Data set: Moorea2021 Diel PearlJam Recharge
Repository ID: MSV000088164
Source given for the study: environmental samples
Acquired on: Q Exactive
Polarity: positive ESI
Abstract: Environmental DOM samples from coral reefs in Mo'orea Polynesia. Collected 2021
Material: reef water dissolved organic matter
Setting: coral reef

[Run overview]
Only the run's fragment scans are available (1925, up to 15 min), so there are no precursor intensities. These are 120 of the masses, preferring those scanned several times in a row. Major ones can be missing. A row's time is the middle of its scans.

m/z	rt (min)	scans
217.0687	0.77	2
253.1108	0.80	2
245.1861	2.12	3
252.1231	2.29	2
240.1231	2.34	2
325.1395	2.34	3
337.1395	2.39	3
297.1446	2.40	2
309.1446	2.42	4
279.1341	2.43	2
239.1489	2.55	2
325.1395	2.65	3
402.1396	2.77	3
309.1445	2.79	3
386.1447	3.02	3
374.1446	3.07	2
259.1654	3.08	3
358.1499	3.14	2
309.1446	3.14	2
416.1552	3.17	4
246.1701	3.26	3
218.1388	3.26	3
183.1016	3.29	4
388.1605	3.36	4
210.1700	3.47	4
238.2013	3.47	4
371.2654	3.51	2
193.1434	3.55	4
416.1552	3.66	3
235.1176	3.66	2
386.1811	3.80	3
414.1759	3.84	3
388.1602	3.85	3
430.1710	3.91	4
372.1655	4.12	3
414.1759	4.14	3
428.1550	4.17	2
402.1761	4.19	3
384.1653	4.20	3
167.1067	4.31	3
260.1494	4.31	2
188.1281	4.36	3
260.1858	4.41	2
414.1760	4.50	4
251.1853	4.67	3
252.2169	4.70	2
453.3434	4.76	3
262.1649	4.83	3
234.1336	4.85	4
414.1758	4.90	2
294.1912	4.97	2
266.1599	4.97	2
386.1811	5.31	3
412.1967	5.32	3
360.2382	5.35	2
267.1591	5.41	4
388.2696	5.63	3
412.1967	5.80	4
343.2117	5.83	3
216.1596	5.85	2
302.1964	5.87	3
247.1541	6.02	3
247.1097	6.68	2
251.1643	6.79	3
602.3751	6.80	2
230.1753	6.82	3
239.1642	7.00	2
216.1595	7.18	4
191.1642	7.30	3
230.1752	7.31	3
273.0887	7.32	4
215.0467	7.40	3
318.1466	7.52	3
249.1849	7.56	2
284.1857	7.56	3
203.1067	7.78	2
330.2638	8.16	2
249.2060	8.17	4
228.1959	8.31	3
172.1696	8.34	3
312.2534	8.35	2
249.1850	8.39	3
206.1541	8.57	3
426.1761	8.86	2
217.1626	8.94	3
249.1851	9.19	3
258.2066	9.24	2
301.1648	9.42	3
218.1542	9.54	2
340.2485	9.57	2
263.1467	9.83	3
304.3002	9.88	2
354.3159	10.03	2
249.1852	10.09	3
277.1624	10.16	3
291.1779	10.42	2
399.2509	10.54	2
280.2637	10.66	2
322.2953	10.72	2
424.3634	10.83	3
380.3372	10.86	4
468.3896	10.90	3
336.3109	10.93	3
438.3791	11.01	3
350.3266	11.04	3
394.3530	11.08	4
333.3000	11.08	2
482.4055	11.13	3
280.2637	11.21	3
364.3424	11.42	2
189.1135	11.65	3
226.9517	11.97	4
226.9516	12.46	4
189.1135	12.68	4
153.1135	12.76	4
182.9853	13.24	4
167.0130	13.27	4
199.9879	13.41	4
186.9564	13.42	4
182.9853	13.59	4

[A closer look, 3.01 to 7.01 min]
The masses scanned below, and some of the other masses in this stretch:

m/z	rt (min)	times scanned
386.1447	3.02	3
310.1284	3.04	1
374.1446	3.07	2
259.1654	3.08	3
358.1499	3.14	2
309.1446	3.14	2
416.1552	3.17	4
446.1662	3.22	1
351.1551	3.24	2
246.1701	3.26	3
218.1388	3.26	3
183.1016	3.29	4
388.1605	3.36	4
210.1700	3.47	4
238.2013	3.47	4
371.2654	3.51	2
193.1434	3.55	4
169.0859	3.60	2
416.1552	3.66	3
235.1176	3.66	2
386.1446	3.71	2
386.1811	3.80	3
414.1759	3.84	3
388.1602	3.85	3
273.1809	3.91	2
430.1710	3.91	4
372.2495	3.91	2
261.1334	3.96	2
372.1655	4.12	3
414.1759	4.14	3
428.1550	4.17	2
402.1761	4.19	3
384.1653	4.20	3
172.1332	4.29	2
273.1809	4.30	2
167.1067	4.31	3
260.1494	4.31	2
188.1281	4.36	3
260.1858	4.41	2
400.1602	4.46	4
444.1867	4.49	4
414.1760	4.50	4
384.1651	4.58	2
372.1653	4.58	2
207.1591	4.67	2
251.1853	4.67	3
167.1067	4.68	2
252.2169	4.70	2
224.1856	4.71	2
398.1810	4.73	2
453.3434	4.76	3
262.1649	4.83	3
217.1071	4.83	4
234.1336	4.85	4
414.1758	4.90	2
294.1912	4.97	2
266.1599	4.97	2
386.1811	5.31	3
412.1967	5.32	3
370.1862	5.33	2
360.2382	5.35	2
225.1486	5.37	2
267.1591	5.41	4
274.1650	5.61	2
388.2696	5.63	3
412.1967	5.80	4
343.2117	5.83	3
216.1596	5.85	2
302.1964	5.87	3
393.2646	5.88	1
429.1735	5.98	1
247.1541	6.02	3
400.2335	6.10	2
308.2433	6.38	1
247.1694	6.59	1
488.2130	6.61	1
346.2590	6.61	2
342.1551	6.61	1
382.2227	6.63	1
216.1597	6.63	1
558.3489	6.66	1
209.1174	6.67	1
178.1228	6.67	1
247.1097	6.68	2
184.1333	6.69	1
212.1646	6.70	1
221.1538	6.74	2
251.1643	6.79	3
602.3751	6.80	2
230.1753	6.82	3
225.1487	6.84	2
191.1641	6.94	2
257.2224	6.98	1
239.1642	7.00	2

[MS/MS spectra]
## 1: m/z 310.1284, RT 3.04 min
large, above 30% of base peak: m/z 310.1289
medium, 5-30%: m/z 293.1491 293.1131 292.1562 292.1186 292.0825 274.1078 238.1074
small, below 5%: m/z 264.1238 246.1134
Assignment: The ion is C15H20NO6+.
Peaks: m/z 310.1289 C15H20NO6+ precursor | m/z 292.1186 C15H18NO5+ loss of H2O | m/z 274.1078 C15H16NO4+ loss of 2 H2O | m/z 264.1238 C14H18NO4+ loss of CH2O2 | m/z 246.1134 C14H16NO3+ loss of CH2O2 + H2O | m/z 238.1074 C12H16NO4+ loss of C3H4O2

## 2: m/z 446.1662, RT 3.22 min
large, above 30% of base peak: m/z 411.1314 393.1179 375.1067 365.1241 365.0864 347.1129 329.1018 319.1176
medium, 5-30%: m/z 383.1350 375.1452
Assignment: Ion C19H28NO11+, likely [M+NH4]+ of C19H24O11; structure open.
Peaks: m/z 393.1179 C19H21O9+ loss of 2 H2O + NH3 | m/z 383.1350 C18H23O9+ loss of CH5NO2 | m/z 375.1067 C19H19O8+ | m/z 365.1241 C18H21O8+ | m/z 365.0864 C17H17O9+ | m/z 347.1129 C18H19O7+ | m/z 329.1018 C18H17O6+ | m/z 319.1176 C17H19O6+

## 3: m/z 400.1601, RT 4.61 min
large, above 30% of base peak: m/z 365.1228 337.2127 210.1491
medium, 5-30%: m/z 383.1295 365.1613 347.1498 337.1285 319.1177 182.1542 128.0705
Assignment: The ion is C18H26NO9+.
Peaks: m/z 365.1228 C18H21O8+ loss of H2O + NH3 | m/z 337.1285 C17H21O7+ loss of CH5NO2 | m/z 319.1177 C17H19O6+ | m/z 210.1491 C12H20NO2+ | m/z 182.1542 C11H20NO+

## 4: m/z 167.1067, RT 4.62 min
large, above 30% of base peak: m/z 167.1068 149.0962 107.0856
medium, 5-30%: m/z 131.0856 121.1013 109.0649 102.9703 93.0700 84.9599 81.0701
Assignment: The ion is C10H15O2+.
Peaks: m/z 167.1068 C10H15O2+ precursor | m/z 149.0962 C10H13O+ loss of H2O | m/z 131.0856 C10H11+ loss of 2 H2O | m/z 121.1013 C9H13+ loss of CH2O2 | m/z 109.0649 C7H9O+ loss of C3H6O | m/z 107.0856 C8H11+ loss of C2H4O2 | m/z 93.0700 C7H9+ loss of C3H6O2 | m/z 81.0701 C6H9+ loss of C4H6O2

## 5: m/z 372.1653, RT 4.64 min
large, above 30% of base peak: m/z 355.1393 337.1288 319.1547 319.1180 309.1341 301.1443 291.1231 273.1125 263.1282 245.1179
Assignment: Ion C17H26NO8+, likely [M+NH4]+ of C17H22O8; structure open.
Peaks: m/z 355.1393 C17H23O8+ loss of NH3 | m/z 337.1288 C17H21O7+ loss of H2O + NH3 | m/z 319.1180 C17H19O6+ loss of 2 H2O + NH3 | m/z 309.1341 C16H21O6+ loss of CH5NO2 | m/z 291.1231 C16H19O5+ | m/z 273.1125 C16H17O4+ | m/z 263.1282 C15H19O4+ | m/z 245.1179 C15H17O3+

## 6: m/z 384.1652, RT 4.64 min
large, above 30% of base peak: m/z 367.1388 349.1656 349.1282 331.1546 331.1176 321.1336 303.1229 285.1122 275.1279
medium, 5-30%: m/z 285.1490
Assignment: Ion C18H26NO8+, likely [M+NH4]+ of C18H22O8; structure open.
Peaks: m/z 367.1388 C18H23O8+ loss of NH3 | m/z 349.1282 C18H21O7+ loss of H2O + NH3 | m/z 331.1176 C18H19O6+ loss of 2 H2O + NH3 | m/z 321.1336 C17H21O6+ loss of CH5NO2 | m/z 303.1229 C17H19O5+ | m/z 285.1122 C17H17O4+ | m/z 275.1279 C16H19O4+

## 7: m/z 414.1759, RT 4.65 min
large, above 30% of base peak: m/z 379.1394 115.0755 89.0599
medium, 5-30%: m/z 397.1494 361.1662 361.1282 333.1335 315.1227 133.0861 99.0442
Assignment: Ion C19H28NO9+, likely [M+NH4]+ of C19H24O9; structure open.
Peaks: m/z 397.1494 C19H25O9+ loss of NH3 | m/z 379.1394 C19H23O8+ loss of H2O + NH3 | m/z 361.1282 C19H21O7+ loss of 2 H2O + NH3 | m/z 333.1335 C18H21O6+ | m/z 315.1227 C18H19O5+ | m/z 133.0861 C6H13O3+ | m/z 115.0755 C6H11O2+ | m/z 99.0442 C5H7O2+ | m/z 89.0599 C4H9O2+

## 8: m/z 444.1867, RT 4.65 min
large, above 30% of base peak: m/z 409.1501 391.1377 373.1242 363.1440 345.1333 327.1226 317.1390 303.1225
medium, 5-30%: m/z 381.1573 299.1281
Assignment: The ion is C20H30NO10+.
Peaks: m/z 409.1501 C20H25O9+ loss of H2O + NH3 | m/z 391.1377 C20H23O8+ loss of 2 H2O + NH3 | m/z 363.1440 C19H23O7+ | m/z 345.1333 C19H21O6+ | m/z 327.1226 C19H19O5+ | m/z 317.1390 C18H21O5+ | m/z 303.1225 C17H19O5+ | m/z 299.1281 C18H19O4+

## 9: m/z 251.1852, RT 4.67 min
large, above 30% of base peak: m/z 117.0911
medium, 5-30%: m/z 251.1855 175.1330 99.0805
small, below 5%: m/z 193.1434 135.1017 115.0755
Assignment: The ion is C12H27O5+. Likely class: Organooxygen compounds.
Peaks: m/z 251.1855 C12H27O5+ precursor | m/z 175.1330 C9H19O3+ loss of C3H8O2 | m/z 117.0911 C6H13O2+ | m/z 99.0805 C6H11O+

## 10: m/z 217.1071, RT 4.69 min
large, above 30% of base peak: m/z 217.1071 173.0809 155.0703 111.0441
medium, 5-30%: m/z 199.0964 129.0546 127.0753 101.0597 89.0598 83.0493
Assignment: The ion is C10H17O5+.
Peaks: m/z 217.1071 C10H17O5+ precursor | m/z 199.0964 C10H15O4+ loss of H2O | m/z 173.0809 C8H13O4+ loss of C2H4O | m/z 155.0703 C8H11O3+ loss of C2H6O2 | m/z 129.0546 C6H9O3+ loss of C4H8O2 | m/z 127.0753 C7H11O2+ loss of C3H6O3 | m/z 111.0441 C6H7O2+ | m/z 101.0597 C5H9O2+ | m/z 89.0598 C4H9O2+ | m/z 83.0493 C5H7O+

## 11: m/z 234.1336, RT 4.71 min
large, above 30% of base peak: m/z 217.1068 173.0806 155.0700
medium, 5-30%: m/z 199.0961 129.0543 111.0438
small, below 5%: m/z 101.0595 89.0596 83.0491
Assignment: The ion is C10H20NO5+.
Peaks: m/z 217.1068 C10H17O5+ loss of NH3 | m/z 199.0961 C10H15O4+ loss of H2O + NH3 | m/z 173.0806 C8H13O4+ loss of C2H7NO | m/z 155.0700 C8H11O3+ | m/z 129.0543 C6H9O3+ | m/z 111.0438 C6H7O2+ | m/z 101.0595 C5H9O2+ | m/z 83.0491 C5H7O+

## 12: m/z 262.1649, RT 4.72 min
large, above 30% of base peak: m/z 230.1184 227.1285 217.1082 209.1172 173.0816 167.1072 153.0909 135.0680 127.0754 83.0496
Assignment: The ion is C12H24NO5+.
Peaks: m/z 227.1285 C12H19O4+ loss of H2O + NH3 | m/z 217.1082 C10H17O5+ loss of C2H7N | m/z 209.1172 C12H17O3+ loss of 2 H2O + NH3 | m/z 173.0816 C8H13O4+ loss of C4H11NO | m/z 167.1072 C10H15O2+ | m/z 153.0909 C9H13O2+ | m/z 127.0754 C7H11O2+ | m/z 83.0496 C5H7O+

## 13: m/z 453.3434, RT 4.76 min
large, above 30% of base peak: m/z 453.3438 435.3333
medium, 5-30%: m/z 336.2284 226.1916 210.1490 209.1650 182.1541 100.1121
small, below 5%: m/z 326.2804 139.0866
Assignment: The ion is C24H45N4O4+. Likely class: Lactams.
Peaks: m/z 453.3438 C24H45N4O4+ precursor | m/z 435.3333 C24H43N4O3+ loss of H2O | m/z 336.2284 C18H30N3O3+ | m/z 326.2804 C18H36N3O2+ | m/z 226.1916 C12H24N3O+ | m/z 210.1490 C12H20NO2+ | m/z 209.1650 C12H21N2O+ | m/z 182.1541 C11H20NO+ | m/z 139.0866 C7H11N2O+ | m/z 100.1121 C6H14N+

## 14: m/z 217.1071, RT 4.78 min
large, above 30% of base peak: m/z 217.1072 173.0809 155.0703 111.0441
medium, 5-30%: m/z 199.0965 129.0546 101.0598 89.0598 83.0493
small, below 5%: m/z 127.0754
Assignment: The ion is C10H17O5+.
Peaks: m/z 217.1072 C10H17O5+ precursor | m/z 199.0965 C10H15O4+ loss of H2O | m/z 173.0809 C8H13O4+ loss of C2H4O | m/z 155.0703 C8H11O3+ loss of C2H6O2 | m/z 129.0546 C6H9O3+ loss of C4H8O2 | m/z 127.0754 C7H11O2+ loss of C3H6O3 | m/z 111.0441 C6H7O2+ | m/z 101.0598 C5H9O2+ | m/z 89.0598 C4H9O2+ | m/z 83.0493 C5H7O+

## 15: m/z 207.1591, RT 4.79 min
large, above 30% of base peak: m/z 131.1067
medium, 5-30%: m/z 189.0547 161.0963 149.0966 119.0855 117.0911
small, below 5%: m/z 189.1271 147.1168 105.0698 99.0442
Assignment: Ion C10H23O4+, likely [M+H]+ of C10H22O4; structure open. Likely class: Organooxygen compounds.
Peaks: m/z 131.1067 C7H15O2+ loss of C3H8O2 | m/z 119.0855 C9H11+ | m/z 117.0911 C6H13O2+ loss of C4H10O2

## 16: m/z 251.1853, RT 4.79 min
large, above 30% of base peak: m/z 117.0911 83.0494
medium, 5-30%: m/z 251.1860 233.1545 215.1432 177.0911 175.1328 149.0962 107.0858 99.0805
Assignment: Ion C12H27O5+, likely [M+H]+ of C12H26O5; structure open.
Peaks: m/z 251.1860 C12H27O5+ precursor | m/z 175.1328 C9H19O3+ loss of C3H8O2 | m/z 149.0962 C10H13O+ | m/z 117.0911 C6H13O2+ | m/z 107.0858 C8H11+ | m/z 99.0805 C6H11O+ | m/z 83.0494 C5H7O+

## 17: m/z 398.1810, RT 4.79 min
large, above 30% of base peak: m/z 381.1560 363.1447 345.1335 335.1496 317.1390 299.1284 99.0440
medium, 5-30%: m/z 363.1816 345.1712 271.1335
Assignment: The ion is C19H28NO8+.
Peaks: m/z 381.1560 C19H25O8+ loss of NH3 | m/z 363.1447 C19H23O7+ loss of H2O + NH3 | m/z 345.1335 C19H21O6+ loss of 2 H2O + NH3 | m/z 335.1496 C18H23O6+ loss of CH5NO2 | m/z 317.1390 C18H21O5+ | m/z 299.1284 C18H19O4+ | m/z 271.1335 C17H19O3+ | m/z 99.0440 C5H7O2+

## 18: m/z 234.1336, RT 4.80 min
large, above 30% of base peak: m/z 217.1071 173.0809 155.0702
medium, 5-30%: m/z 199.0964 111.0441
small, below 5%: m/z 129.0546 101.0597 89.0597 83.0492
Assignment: The ion is C10H20NO5+.
Peaks: m/z 217.1071 C10H17O5+ loss of NH3 | m/z 199.0964 C10H15O4+ loss of H2O + NH3 | m/z 173.0809 C8H13O4+ loss of C2H7NO | m/z 155.0702 C8H11O3+ | m/z 129.0546 C6H9O3+ | m/z 111.0441 C6H7O2+

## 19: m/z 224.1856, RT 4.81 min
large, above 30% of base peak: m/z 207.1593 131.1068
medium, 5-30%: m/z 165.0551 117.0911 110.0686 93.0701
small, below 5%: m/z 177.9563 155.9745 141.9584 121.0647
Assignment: Elutes with scan 15, and together they fit one molecule, C10H22O4, as [M+H]+ there and [M+NH4]+ here. The ion is then C10H26NO4+.
Peaks: m/z 207.1593 C10H23O4+ loss of NH3 | m/z 131.1068 C7H15O2+ | m/z 117.0911 C6H13O2+ | m/z 93.0701 C7H9+
Possible structures for C10H22O4 [M+NH4]+ (probability): COCC(C)OCC(C)OCC(C)O (19%) | 1-[1-(2-methoxypropoxy)propan-2-yloxy]propan-2-ol, COC(C)COCC(C)OCC(C)O (5%) | 3-[3-(3-methoxypropoxy)propoxy]propan-1-ol, COCCCOCCCOCCCO (4%) | 1-[2-(2-methoxypropoxy)propoxy]propan-2-ol, COC(C)COC(C)COCC(C)O (4%) | not listed (68%)

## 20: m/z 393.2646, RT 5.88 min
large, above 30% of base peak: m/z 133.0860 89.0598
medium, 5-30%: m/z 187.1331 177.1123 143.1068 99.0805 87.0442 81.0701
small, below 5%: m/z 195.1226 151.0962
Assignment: Level 4: C23H36O5 | [M+H]+.
Peaks: m/z 195.1226 C8H19O5+ | m/z 187.1331 C10H19O3+ | m/z 143.1068 C8H15O2+ | m/z 99.0805 C6H11O+ | m/z 87.0442 C4H7O2+ | m/z 81.0701 C6H9+

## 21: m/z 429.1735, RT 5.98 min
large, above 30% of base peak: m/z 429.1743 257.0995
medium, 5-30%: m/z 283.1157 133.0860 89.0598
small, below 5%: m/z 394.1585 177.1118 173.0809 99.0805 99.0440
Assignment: Ion C18H30NaO10+, likely [M+Na]+ of C18H30O10; structure open. Likely class: Carboxylic acids and derivatives. Another ion of the same compound would help confirm this.
Peaks: m/z 429.1743 C18H30NaO10+ precursor | m/z 283.1157 C12H20NaO6+ | m/z 257.0995 C10H18NaO6+ | m/z 177.1118 C8H17O4+ | m/z 173.0809 C8H13O4+ | m/z 133.0860 C6H13O3+ | m/z 99.0805 C6H11O+ | m/z 99.0440 C5H7O2+ | m/z 89.0598 C4H9O2+

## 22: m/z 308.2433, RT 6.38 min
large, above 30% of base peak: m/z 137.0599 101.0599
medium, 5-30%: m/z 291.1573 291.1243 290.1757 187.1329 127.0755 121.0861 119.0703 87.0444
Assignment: Best ion formula, uncertain: C15H34NO5+.
Peaks: m/z 137.0599 C8H9O2+ | m/z 127.0755 C7H11O2+ | m/z 121.0861 C5H13O3+ | m/z 119.0703 C5H11O3+ | m/z 101.0599 C5H9O2+ | m/z 87.0444 C4H7O2+

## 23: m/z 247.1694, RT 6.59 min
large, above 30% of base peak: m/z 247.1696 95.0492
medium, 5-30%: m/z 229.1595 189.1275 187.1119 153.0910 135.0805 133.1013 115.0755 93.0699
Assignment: The ion is C16H23O2+.
Peaks: m/z 247.1696 C16H23O2+ precursor | m/z 229.1595 C16H21O+ loss of H2O | m/z 189.1275 C13H17O+ loss of C3H6O | m/z 187.1119 C13H15O+ loss of C3H8O | m/z 153.0910 C9H13O2+ loss of C7H10 | m/z 135.0805 C9H11O+ | m/z 133.1013 C10H13+ | m/z 115.0755 C6H11O2+ | m/z 95.0492 C6H7O+ | m/z 93.0699 C7H9+

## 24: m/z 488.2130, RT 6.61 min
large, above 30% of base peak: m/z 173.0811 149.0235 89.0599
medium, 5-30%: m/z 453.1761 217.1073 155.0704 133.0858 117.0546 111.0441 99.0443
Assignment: Ion C22H34NO11+, likely [M+NH4]+ of C22H30O11; structure open. Likely class: Carboxylic acids and derivatives.
Peaks: m/z 453.1761 C22H29O10+ loss of H2O + NH3 | m/z 217.1073 C10H17O5+ | m/z 173.0811 C8H13O4+ | m/z 155.0704 C8H11O3+ | m/z 149.0235 C8H5O3+ | m/z 133.0858 C6H13O3+ | m/z 117.0546 C5H9O3+ | m/z 111.0441 C6H7O2+ | m/z 99.0443 C5H7O2+ | m/z 89.0599 C4H9O2+

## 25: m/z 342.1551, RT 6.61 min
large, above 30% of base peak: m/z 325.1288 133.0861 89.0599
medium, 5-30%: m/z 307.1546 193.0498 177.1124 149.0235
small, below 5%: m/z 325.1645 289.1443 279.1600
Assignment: Ion C16H24NO7+, likely [M+NH4]+ of C16H20O7; structure open. Likely class: Benzene and substituted derivatives.
Peaks: m/z 325.1288 C16H21O7+ loss of NH3 | m/z 193.0498 C10H9O4+ | m/z 177.1124 C8H17O4+ | m/z 149.0235 C8H5O3+ | m/z 133.0861 C6H13O3+ | m/z 89.0599 C4H9O2+
Possible structures for C16H20O7 [M+NH4]+ (probability): O=C1OCCOCCOCCOCCOC(=O)c2cccc1c2 (25%) | O=C1OCCOCCOCCOCCOC(=O)c2ccccc21 (24%) | not listed (51%)

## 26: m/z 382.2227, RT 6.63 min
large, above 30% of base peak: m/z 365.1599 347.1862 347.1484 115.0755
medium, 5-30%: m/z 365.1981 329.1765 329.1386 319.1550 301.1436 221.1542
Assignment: Ion C20H32NO6+, likely [M+NH4]+ of C20H28O6; structure open.
Peaks: m/z 347.1862 C20H27O5+ loss of H2O + NH3 | m/z 319.1550 C18H23O5+ | m/z 301.1436 C18H21O4+ | m/z 221.1542 C14H21O2+ | m/z 115.0755 C6H11O2+

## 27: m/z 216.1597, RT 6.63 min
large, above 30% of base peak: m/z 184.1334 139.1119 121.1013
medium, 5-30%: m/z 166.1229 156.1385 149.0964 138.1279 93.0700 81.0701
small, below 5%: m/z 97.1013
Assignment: Ion C11H22NO3+, likely [M+H]+ of C11H21NO3; structure open. Likely class: Fatty Acyls.
Peaks: m/z 184.1334 C10H18NO2+ loss of CH4O | m/z 166.1229 C10H16NO+ | m/z 156.1385 C9H18NO+ loss of C2H4O2 | m/z 149.0964 C10H13O+ | m/z 139.1119 C9H15O+ loss of C2H7NO2 | m/z 138.1279 C9H16N+ loss of C2H6O3 | m/z 121.1013 C9H13+ | m/z 97.1013 C7H13+ | m/z 93.0700 C7H9+ | m/z 81.0701 C6H9+

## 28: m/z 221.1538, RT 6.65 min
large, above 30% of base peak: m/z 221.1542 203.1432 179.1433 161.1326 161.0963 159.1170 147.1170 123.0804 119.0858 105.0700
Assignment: The ion is C14H21O2+.
Peaks: m/z 221.1542 C14H21O2+ precursor | m/z 203.1432 C14H19O+ loss of H2O | m/z 179.1433 C12H19O+ loss of C2H2O | m/z 161.1326 C12H17+ loss of C2H4O2 | m/z 161.0963 C11H13O+ loss of C3H8O | m/z 159.1170 C12H15+ loss of C2H6O2 | m/z 147.1170 C11H15+ loss of C3H6O2 | m/z 123.0804 C8H11O+ loss of C6H10O | m/z 119.0858 C9H11+ | m/z 105.0700 C8H9+

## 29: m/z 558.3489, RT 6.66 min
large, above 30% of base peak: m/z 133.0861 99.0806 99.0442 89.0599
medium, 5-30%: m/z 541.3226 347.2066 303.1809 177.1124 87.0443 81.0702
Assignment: Ion C25H52NO12+, likely [M+NH4]+ of C25H48O12; structure open.
Peaks: m/z 541.3226 C25H49O12+ loss of NH3 | m/z 303.1809 C15H27O6+ | m/z 177.1124 C8H17O4+ | m/z 133.0861 C6H13O3+ | m/z 99.0806 C6H11O+ | m/z 99.0442 C5H7O2+ | m/z 89.0599 C4H9O2+ | m/z 87.0443 C4H7O2+ | m/z 81.0702 C6H9+

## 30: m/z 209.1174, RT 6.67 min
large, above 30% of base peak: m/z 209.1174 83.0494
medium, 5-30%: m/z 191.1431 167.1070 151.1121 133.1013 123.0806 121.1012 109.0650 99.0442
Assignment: The ion is C12H17O3+.
Peaks: m/z 209.1174 C12H17O3+ precursor | m/z 167.1070 C10H15O2+ loss of C2H2O | m/z 151.1121 C10H15O+ loss of C2H2O2 | m/z 133.1013 C10H13+ loss of C2H4O3 | m/z 123.0806 C8H11O+ loss of C4H6O2 | m/z 121.1012 C9H13+ loss of C3H4O3 | m/z 109.0650 C7H9O+ | m/z 99.0442 C5H7O2+ | m/z 83.0494 C5H7O+

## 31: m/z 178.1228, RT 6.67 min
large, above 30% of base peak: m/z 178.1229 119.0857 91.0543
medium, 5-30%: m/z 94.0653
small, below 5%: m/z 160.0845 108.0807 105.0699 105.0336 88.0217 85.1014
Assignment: Ion C11H16NO+, likely [M+H]+ of C11H15NO; structure open. Likely class: Benzene and substituted derivatives.
Peaks: m/z 178.1229 C11H16NO+ precursor | m/z 119.0857 C9H11+ loss of C2H5NO | m/z 94.0653 C6H8N+ loss of C5H8O | m/z 91.0543 C7H7+ loss of C4H9NO
Possible structures for C11H15NO [M+H]+ (probability): CC(=O)NC(C)Cc1ccccc1 (29%) | 3-phenylpentanamide, CCC(CC(N)=O)c1ccccc1 (4%) | not listed (67%)

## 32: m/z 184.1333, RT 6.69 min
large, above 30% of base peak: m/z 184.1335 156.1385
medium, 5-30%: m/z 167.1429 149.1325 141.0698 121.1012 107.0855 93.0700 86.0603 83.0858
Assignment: The ion is C10H18NO2+.
Peaks: m/z 184.1335 C10H18NO2+ precursor | m/z 156.1385 C9H18NO+ loss of CO | m/z 121.1012 C9H13+ loss of CH5NO2 | m/z 107.0855 C8H11+ loss of C2H7NO2 | m/z 93.0700 C7H9+ loss of C3H9NO2 | m/z 86.0603 C4H8NO+ loss of C6H10O | m/z 83.0858 C6H11+

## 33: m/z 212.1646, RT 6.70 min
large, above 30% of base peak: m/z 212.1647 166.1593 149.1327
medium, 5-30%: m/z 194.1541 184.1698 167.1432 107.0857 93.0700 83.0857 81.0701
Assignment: The ion is C12H22NO2+.
Peaks: m/z 212.1647 C12H22NO2+ precursor | m/z 194.1541 C12H20NO+ loss of H2O | m/z 184.1698 C11H22NO+ loss of CO | m/z 167.1432 C11H19O+ loss of CH3NO | m/z 166.1593 C11H20N+ loss of CH2O2 | m/z 149.1327 C11H17+ loss of CH5NO2 | m/z 107.0857 C8H11+ | m/z 93.0700 C7H9+ | m/z 83.0857 C6H11+ | m/z 81.0701 C6H9+

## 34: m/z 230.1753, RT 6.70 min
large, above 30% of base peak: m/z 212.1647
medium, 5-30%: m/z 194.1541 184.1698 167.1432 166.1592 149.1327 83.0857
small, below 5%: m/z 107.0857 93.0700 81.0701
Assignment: Ion C12H24NO3+, likely [M+H]+ of C12H23NO3; structure open. Likely class: Fatty Acyls.
Peaks: m/z 212.1647 C12H22NO2+ loss of H2O | m/z 194.1541 C12H20NO+ loss of 2 H2O | m/z 184.1698 C11H22NO+ loss of CH2O2 | m/z 167.1432 C11H19O+ loss of CH5NO2 | m/z 166.1592 C11H20N+ loss of CH2O2 + H2O | m/z 149.1327 C11H17+ | m/z 107.0857 C8H11+ | m/z 93.0700 C7H9+ | m/z 83.0857 C6H11+ | m/z 81.0701 C6H9+
Possible structures for C12H23NO3 [M+H]+ (probability): 12-amino-12-oxododecanoic acid, NC(=O)CCCCCCCCCCC(=O)O (in silico) (21%) | not listed (79%)

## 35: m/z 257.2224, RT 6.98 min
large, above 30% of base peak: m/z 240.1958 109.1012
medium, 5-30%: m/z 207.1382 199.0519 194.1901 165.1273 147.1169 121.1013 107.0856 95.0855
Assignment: Ion C14H29N2O2+, likely [M+H]+ of C14H28N2O2; structure open. Likely class: Fatty Acyls.
Peaks: m/z 240.1958 C14H26NO2+ loss of NH3 | m/z 194.1901 C13H24N+ loss of CH5NO2 | m/z 165.1273 C11H17O+ | m/z 147.1169 C11H15+ | m/z 121.1013 C9H13+ | m/z 109.1012 C8H13+ | m/z 107.0856 C8H11+ | m/z 95.0855 C7H11+
Possible structures (probability): tetradecanediamide, NC(=O)CCCCCCCCCCCCC(N)=O as [M+H]+ (44%) | 13-cyanotridecanoic acid, N#CCCCCCCCCCCCCC(=O)O as [M+NH4]+ (7%) | not listed (49%)

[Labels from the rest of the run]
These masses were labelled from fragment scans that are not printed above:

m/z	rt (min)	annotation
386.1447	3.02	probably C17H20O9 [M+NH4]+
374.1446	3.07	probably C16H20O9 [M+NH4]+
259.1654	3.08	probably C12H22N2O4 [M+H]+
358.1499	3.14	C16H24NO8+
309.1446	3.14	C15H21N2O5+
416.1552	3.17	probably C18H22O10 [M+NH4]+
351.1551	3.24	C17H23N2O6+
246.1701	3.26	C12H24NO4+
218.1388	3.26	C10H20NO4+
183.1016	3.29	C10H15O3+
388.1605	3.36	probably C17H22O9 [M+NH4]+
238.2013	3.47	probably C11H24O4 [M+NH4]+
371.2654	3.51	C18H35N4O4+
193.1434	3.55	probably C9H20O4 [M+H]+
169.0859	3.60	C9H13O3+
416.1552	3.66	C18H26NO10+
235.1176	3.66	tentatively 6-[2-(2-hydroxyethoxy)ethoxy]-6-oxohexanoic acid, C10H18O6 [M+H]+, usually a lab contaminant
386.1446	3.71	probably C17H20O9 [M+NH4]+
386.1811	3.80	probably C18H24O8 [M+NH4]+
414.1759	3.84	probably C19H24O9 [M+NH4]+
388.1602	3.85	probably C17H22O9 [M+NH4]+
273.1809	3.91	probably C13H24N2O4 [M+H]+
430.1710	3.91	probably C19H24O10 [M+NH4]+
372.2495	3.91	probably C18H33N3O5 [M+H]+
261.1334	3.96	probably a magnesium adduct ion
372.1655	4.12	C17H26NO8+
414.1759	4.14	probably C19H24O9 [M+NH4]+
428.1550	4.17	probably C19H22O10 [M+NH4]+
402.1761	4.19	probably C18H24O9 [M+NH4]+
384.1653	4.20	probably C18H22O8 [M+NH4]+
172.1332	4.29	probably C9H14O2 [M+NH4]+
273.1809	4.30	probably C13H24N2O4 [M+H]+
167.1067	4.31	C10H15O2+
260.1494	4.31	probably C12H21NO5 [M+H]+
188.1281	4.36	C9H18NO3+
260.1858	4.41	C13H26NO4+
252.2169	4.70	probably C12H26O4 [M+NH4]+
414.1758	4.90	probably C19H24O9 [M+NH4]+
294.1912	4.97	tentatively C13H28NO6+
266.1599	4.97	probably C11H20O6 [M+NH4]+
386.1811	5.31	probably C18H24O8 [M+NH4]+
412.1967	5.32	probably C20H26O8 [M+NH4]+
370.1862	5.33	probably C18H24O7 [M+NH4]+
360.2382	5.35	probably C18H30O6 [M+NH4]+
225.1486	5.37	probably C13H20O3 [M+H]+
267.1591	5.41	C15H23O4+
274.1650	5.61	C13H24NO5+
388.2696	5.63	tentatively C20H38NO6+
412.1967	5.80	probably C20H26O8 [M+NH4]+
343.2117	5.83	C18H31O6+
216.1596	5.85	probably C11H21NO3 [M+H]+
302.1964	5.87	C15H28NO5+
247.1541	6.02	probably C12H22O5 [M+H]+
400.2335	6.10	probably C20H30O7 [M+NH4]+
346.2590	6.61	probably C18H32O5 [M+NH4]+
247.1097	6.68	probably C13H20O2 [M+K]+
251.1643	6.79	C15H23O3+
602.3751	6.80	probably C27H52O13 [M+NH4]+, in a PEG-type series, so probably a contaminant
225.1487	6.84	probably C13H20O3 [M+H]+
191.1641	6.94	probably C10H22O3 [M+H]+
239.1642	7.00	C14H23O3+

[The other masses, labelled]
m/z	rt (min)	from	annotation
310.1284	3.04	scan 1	C15H20NO6+
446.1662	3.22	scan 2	probably C19H24O11 [M+NH4]+
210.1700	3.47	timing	probably [M+NH4]+ of the molecule that gives 193.1434 (C9H20O4)
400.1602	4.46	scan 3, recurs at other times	C18H26NO9+ (perhaps background, or a peak's tail)
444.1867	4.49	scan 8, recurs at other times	C20H30NO10+ (perhaps background, or a peak's tail)
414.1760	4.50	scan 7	probably C19H24O9 [M+NH4]+
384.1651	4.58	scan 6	probably C18H22O8 [M+NH4]+
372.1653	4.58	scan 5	probably C17H22O8 [M+NH4]+
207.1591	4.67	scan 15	probably C10H22O4 [M+H]+
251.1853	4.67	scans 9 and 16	probably C12H26O5 [M+H]+
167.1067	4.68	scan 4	C10H15O2+
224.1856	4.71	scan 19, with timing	probably [M+NH4]+ of the molecule that gives 207.1591 (C10H22O4)
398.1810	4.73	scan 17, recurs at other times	C19H28NO8+ (perhaps background, or a peak's tail)
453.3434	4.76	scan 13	C24H45N4O4+
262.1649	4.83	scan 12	C12H24NO5+
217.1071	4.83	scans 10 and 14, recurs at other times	C10H17O5+ (perhaps background, or a peak's tail)
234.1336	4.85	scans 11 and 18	C10H20NO5+
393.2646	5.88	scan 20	probably C23H36O5 [M+H]+
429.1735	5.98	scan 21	probably C18H30O10 [M+Na]+
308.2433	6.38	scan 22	tentatively C15H34NO5+
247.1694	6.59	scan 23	C16H23O2+
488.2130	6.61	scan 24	probably C22H30O11 [M+NH4]+
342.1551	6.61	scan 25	probably C16H20O7 [M+NH4]+
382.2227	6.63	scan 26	probably C20H28O6 [M+NH4]+
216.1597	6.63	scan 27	probably C11H21NO3 [M+H]+
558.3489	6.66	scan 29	probably C25H48O12 [M+NH4]+, in a PEG-type series, so probably a contaminant
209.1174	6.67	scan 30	C12H17O3+
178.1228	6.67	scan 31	probably C11H15NO [M+H]+
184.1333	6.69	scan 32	C10H18NO2+
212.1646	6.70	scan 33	C12H22NO2+
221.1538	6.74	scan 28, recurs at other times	C14H21O2+ (perhaps background, or a peak's tail)
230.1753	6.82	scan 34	probably C12H23NO3 [M+H]+
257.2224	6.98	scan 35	probably C14H28N2O2 [M+H]+

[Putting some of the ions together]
- At 3.55 min, 2 masses probably come from one molecule, C9H20O4: 193.1434 [M+H]+ and 210.1700 [M+NH4]+.
- At 4.67 min, 2 masses probably come from one molecule, C10H22O4: 207.1591 [M+H]+ and 224.1856 [M+NH4]+.